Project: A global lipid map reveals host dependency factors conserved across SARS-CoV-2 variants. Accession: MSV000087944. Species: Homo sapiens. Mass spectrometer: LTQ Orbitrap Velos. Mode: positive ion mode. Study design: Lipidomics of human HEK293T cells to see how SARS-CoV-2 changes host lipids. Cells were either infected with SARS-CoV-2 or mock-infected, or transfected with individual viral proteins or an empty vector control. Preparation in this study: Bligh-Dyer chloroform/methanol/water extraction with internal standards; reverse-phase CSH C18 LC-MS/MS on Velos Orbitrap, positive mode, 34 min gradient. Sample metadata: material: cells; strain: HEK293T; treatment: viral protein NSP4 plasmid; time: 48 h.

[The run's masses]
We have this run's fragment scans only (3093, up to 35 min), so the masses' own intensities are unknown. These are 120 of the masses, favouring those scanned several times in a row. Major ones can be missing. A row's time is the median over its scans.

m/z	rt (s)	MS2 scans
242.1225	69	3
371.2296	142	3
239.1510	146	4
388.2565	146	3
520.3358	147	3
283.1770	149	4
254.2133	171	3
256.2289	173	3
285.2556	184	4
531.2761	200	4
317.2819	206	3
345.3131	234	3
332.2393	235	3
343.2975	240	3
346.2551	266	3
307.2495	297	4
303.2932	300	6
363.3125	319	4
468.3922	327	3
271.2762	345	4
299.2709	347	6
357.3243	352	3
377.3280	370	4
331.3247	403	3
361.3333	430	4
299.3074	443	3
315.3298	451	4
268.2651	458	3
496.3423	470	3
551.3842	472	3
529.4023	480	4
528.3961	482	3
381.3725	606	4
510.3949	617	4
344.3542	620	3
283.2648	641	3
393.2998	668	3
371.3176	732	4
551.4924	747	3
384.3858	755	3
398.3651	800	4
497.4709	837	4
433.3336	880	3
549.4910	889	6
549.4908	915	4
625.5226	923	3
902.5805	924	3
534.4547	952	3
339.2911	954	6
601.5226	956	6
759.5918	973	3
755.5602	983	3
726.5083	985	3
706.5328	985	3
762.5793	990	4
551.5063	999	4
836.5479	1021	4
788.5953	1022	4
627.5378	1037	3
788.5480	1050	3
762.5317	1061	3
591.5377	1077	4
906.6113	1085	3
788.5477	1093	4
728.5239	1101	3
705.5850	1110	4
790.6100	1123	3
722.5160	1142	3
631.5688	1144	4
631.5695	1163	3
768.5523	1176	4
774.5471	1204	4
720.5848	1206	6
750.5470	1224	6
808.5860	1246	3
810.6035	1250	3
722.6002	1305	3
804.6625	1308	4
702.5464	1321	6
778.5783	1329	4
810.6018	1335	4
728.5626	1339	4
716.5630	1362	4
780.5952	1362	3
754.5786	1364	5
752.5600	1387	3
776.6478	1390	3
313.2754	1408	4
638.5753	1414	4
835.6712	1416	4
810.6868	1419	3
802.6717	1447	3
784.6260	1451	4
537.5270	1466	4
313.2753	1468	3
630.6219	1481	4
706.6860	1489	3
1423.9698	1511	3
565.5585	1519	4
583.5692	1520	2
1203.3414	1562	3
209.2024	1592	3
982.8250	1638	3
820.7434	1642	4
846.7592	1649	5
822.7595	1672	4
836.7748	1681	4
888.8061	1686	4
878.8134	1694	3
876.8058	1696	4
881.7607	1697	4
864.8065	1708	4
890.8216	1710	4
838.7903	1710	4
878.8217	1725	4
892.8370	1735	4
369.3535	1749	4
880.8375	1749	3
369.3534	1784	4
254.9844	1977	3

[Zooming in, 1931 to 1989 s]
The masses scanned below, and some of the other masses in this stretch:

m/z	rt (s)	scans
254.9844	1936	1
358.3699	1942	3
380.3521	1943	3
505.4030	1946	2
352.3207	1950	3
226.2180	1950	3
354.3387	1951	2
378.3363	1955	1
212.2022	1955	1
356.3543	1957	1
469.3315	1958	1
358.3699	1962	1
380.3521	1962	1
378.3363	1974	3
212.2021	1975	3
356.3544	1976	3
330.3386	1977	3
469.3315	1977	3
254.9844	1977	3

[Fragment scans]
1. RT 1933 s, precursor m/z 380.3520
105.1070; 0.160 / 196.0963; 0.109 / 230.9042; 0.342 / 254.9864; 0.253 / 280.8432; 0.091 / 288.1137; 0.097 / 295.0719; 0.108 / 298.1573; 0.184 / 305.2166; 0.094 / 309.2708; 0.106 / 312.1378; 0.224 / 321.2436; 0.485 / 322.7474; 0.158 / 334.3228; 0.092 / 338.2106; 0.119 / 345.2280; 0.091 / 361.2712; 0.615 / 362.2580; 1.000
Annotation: Ion formula probably C22H47NNaO2+. This ion alone may not settle the call. Some main peaks are unassigned, so the spectrum may be mixed.

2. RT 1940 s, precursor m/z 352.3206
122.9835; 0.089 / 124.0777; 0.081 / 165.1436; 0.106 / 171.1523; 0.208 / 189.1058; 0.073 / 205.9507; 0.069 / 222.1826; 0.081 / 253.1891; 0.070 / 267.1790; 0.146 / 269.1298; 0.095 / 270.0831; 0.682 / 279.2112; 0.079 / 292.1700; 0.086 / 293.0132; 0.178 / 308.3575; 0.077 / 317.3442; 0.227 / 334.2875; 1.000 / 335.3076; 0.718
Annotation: Ion formula probably C20H43NNaO2+. This ion alone may not settle the call. Some main peaks are unassigned, so the spectrum may be mixed.

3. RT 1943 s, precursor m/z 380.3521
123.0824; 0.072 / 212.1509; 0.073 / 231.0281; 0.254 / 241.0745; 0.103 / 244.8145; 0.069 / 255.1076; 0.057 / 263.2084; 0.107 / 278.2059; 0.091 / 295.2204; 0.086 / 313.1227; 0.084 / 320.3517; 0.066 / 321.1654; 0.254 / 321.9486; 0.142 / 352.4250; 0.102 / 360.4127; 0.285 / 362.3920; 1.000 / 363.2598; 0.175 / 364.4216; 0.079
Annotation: Ion formula probably C22H47NNaO2+. This ion alone may not settle the call.

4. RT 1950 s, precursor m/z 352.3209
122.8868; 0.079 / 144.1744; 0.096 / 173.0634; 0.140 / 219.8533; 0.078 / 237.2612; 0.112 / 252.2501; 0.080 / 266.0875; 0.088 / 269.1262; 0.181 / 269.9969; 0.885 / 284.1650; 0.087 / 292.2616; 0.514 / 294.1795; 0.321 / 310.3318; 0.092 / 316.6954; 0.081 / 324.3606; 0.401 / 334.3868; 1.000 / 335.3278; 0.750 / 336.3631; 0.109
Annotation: Ion formula probably C20H43NNaO2+. This ion alone may not settle the call. Some main peaks are unassigned, so the spectrum may be mixed.

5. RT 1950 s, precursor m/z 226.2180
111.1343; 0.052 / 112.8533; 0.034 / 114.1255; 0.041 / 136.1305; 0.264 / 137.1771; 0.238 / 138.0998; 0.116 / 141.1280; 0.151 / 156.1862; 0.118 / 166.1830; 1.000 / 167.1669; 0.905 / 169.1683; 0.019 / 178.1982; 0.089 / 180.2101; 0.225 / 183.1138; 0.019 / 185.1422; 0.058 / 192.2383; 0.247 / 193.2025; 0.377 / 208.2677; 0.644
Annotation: Ion formula probably C14H28NO+. This scan alone may not settle the call. Some main peaks are unassigned, so the spectrum may be mixed.

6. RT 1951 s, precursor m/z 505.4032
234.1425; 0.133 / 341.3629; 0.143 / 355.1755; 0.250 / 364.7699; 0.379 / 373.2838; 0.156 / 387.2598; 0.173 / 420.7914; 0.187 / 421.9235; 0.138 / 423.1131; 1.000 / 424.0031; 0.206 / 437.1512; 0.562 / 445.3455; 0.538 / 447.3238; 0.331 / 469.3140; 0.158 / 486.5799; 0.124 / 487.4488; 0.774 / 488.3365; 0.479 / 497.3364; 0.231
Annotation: Ion formula probably C30H53N2O4+. This scan alone may not settle the call. Some main peaks are unassigned, so the spectrum may be mixed.

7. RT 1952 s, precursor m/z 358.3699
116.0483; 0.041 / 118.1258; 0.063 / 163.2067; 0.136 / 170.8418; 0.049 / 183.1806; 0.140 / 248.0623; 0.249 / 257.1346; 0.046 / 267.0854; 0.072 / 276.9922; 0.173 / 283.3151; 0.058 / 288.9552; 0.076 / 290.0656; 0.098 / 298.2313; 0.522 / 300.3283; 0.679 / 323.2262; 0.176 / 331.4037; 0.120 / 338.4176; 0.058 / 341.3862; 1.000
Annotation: Composition C22H48NO2+; not identified further.

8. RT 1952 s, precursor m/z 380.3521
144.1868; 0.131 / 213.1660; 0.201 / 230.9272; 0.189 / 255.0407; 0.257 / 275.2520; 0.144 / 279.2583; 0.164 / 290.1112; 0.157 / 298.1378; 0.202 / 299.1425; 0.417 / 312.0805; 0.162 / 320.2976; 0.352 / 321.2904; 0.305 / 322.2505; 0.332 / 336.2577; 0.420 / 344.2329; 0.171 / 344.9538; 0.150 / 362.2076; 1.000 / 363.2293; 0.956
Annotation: Ion formula probably C22H47NNaO2+. This ion alone may not settle the call. Some main peaks are unassigned, so the spectrum may be mixed.

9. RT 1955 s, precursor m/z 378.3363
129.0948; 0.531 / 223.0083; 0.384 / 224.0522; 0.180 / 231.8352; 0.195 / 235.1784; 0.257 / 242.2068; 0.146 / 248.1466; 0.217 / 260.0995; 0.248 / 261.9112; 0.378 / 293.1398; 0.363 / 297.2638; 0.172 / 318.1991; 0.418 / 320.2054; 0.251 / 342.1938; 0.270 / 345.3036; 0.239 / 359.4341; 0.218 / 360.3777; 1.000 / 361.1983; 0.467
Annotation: Composition C22H45NNaO2+; not identified further. This ion alone may not settle the call. Some main peaks are unassigned, so the spectrum may be mixed.

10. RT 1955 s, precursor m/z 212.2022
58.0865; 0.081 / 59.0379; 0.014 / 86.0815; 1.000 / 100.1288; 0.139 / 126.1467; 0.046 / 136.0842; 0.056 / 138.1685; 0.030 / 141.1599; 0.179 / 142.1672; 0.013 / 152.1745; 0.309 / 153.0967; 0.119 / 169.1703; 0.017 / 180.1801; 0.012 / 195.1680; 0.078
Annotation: Ion formula probably C13H26NO+. This scan alone may not settle the call. Some main peaks are unassigned, so the spectrum may be mixed.

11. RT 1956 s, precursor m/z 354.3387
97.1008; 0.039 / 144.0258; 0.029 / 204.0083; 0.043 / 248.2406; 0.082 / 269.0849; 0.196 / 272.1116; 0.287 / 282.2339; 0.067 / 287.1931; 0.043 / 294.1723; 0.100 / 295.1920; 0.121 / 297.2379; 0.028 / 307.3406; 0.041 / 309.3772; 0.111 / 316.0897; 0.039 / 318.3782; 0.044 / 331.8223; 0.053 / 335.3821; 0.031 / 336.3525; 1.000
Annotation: Ion formula probably C22H44NO2+. Some main peaks are unassigned, so the spectrum may be mixed.

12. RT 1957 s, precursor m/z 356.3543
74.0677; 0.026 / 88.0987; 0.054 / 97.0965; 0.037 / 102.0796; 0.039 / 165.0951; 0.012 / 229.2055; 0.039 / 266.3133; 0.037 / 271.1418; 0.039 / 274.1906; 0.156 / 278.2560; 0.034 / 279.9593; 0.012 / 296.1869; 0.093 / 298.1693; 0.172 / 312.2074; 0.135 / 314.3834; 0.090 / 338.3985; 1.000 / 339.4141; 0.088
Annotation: Composition C22H46NO2+; not identified further. Some main peaks are unassigned, so the spectrum may be mixed.

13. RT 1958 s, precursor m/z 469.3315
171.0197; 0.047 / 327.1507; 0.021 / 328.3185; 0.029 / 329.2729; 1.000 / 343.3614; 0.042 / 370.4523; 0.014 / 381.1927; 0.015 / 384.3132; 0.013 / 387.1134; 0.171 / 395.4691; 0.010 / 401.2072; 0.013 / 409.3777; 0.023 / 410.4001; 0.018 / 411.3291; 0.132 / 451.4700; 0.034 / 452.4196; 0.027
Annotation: Ion formula probably C28H46NaO4+. This scan alone may not settle the call. Some main peaks are unassigned, so the spectrum may be mixed.

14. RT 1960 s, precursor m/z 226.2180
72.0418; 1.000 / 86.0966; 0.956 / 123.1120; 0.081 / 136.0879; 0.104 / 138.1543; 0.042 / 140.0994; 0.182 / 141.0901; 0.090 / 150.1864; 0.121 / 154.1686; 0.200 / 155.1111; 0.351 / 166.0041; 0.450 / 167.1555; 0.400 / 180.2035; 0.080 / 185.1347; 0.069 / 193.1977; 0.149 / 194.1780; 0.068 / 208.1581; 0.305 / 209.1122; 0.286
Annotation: Ion formula probably C14H28NO+. This scan alone may not settle the call. Some main peaks are unassigned, so the spectrum may be mixed.

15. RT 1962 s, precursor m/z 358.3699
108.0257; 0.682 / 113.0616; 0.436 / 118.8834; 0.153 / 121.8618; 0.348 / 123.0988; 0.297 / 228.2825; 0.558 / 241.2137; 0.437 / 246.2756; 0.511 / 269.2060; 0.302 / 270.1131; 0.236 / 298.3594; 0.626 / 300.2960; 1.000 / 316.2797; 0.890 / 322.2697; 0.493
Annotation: Ion formula probably C22H48NO2+.

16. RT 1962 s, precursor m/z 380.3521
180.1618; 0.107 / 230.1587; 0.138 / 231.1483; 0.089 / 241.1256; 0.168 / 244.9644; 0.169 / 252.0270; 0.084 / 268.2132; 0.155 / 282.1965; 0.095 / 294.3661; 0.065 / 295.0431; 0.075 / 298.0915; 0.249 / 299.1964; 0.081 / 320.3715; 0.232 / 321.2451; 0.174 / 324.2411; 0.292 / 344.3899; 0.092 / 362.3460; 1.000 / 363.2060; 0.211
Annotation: Ion formula probably C22H47NNaO2+. This ion alone may not settle the call.

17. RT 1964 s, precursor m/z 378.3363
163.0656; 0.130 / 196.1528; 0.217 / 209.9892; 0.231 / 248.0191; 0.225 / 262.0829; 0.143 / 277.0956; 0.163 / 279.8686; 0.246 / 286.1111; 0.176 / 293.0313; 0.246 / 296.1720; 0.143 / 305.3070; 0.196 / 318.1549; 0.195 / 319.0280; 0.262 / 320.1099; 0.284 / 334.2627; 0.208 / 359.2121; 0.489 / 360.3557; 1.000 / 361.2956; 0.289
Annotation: Composition C22H45NNaO2+; not identified further. This ion alone may not settle the call. Some main peaks are unassigned, so the spectrum may be mixed.

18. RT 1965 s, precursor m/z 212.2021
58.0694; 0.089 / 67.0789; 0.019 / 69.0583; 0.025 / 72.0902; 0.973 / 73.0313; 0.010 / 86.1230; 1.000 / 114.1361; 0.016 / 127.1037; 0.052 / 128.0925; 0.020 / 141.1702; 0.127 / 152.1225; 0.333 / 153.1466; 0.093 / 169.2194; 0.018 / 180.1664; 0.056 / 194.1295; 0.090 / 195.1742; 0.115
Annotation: Composition C13H26NO+; not identified further. This scan alone may not settle the call. Some main peaks are unassigned, so the spectrum may be mixed.

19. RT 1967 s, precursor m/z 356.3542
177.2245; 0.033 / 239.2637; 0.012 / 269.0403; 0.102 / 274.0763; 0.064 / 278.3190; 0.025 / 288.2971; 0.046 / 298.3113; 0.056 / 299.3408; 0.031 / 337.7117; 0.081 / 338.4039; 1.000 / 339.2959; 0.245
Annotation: Composition C22H46NO2+; not identified further. Some main peaks are unassigned, so the spectrum may be mixed.

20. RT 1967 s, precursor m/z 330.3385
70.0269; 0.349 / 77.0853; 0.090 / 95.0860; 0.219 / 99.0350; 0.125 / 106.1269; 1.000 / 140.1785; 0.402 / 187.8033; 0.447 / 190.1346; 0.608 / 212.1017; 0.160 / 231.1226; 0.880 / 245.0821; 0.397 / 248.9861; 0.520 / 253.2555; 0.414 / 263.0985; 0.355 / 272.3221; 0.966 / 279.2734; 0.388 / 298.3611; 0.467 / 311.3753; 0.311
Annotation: Composition C20H44NO2+; not identified further. Some main peaks are unassigned, so the spectrum may be mixed.

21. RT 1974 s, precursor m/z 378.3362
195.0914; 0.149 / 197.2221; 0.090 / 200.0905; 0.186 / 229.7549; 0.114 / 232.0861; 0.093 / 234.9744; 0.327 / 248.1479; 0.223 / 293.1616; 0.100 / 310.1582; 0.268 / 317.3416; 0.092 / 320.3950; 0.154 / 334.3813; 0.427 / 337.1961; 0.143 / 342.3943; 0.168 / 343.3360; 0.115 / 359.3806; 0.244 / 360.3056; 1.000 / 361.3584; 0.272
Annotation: Composition C22H45NNaO2+; not identified further. This ion alone may not settle the call. Some main peaks are unassigned, so the spectrum may be mixed.

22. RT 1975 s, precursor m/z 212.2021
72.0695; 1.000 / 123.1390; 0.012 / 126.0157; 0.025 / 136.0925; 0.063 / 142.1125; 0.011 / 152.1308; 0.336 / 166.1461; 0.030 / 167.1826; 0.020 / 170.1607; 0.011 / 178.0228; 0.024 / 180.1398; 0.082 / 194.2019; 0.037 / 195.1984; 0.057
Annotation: Ion formula probably C13H26NO+. This scan alone may not settle the call. Some main peaks are unassigned, so the spectrum may be mixed.

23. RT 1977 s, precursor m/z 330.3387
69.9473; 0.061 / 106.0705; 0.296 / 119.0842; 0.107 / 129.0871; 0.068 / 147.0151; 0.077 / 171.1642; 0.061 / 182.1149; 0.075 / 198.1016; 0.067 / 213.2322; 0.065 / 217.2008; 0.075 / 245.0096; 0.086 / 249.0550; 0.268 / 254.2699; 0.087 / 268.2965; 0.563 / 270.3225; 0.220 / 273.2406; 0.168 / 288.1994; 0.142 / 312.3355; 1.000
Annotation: Ion formula probably C20H44NO2+. Some main peaks are unassigned, so the spectrum may be mixed.

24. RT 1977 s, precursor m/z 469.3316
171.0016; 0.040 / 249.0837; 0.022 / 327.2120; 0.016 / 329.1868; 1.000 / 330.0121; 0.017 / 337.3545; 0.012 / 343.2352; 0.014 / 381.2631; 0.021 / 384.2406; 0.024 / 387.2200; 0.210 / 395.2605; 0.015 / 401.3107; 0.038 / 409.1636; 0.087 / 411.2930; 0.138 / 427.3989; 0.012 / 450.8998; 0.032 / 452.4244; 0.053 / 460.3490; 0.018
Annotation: Ion formula probably C28H46NaO4+. This scan alone may not settle the call. Some main peaks are unassigned, so the spectrum may be mixed.

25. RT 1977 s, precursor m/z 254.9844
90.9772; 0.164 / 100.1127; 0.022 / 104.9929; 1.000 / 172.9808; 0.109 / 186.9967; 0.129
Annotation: Likely salt cluster ion: C5H7O6Na4+. Confidence 0.97.

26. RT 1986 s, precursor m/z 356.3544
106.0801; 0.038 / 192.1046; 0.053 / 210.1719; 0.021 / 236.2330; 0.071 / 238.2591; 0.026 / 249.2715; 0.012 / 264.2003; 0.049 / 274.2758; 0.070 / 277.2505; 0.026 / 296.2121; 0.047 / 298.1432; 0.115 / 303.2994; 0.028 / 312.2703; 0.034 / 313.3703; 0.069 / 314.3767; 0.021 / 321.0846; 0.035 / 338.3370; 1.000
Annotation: Ion formula probably C22H46NO2+. Some main peaks are unassigned, so the spectrum may be mixed.

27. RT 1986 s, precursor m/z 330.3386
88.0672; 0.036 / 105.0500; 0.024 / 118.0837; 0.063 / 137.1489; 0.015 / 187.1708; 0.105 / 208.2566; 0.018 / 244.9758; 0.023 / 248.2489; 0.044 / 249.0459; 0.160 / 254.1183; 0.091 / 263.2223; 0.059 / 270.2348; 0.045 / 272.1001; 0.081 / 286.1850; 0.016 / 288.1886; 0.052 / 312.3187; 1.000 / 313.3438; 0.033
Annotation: Ion formula probably C20H44NO2+. Some main peaks are unassigned, so the spectrum may be mixed.

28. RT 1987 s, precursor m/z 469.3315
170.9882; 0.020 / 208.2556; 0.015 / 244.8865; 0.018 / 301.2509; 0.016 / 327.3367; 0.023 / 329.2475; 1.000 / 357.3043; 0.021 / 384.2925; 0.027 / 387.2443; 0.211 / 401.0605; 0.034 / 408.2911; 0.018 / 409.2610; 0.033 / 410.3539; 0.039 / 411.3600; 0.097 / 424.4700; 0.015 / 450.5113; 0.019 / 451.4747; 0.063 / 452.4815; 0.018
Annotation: Ion formula probably C28H46NaO4+. This scan alone may not settle the call. Confidence 0.84.
Peak assignments: 329.2475: C20H34NaO2+

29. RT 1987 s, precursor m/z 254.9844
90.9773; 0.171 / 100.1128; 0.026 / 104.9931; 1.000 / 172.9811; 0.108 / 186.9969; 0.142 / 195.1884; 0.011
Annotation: Likely salt cluster ion: C5H7O6Na4+. Confidence 0.97.

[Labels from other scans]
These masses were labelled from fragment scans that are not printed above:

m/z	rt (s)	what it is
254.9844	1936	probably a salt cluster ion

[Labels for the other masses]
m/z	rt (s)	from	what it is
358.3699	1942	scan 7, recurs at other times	probably C22H48NO2+ (perhaps background, or a peak's tail)
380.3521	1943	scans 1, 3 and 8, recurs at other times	tentatively C22H47NNaO2+ (the spectrum may be mixed) (perhaps background, or a peak's tail)
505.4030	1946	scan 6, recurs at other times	tentatively C30H53N2O4+ (the spectrum may be mixed) (perhaps background, or a peak's tail)
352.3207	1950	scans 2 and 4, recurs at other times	tentatively C20H43NNaO2+ (the spectrum may be mixed) (perhaps background, or a peak's tail)
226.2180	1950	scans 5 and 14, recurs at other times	tentatively C14H28NO+ (the spectrum may be mixed) (perhaps background, or a peak's tail)
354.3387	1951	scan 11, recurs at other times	tentatively C22H44NO2+ (the spectrum may be mixed) (perhaps background, or a peak's tail)
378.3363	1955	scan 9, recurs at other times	probably C22H45NNaO2+ (the spectrum may be mixed) (perhaps background, or a peak's tail)
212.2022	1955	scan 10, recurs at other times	tentatively C13H26NO+ (the spectrum may be mixed) (perhaps background, or a peak's tail)
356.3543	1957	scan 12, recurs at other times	probably C22H46NO2+ (the spectrum may be mixed) (perhaps background, or a peak's tail)
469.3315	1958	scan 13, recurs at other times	tentatively C28H46NaO4+ (the spectrum may be mixed) (perhaps background, or a peak's tail)
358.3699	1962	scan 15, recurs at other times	tentatively C22H48NO2+ (perhaps background, or a peak's tail)
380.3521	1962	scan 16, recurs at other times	tentatively C22H47NNaO2+ (perhaps background, or a peak's tail)
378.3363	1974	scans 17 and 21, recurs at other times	probably C22H45NNaO2+ (the spectrum may be mixed) (perhaps background, or a peak's tail)
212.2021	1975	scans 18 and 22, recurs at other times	probably C13H26NO+ (the spectrum may be mixed) (perhaps background, or a peak's tail)
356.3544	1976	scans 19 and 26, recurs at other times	probably C22H46NO2+ (the spectrum may be mixed) (perhaps background, or a peak's tail)
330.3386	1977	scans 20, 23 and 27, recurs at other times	probably C20H44NO2+ (the spectrum may be mixed) (perhaps background, or a peak's tail)
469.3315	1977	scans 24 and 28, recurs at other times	tentatively C28H46NaO4+ (the spectrum may be mixed) (perhaps background, or a peak's tail)
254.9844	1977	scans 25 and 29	probably a salt cluster ion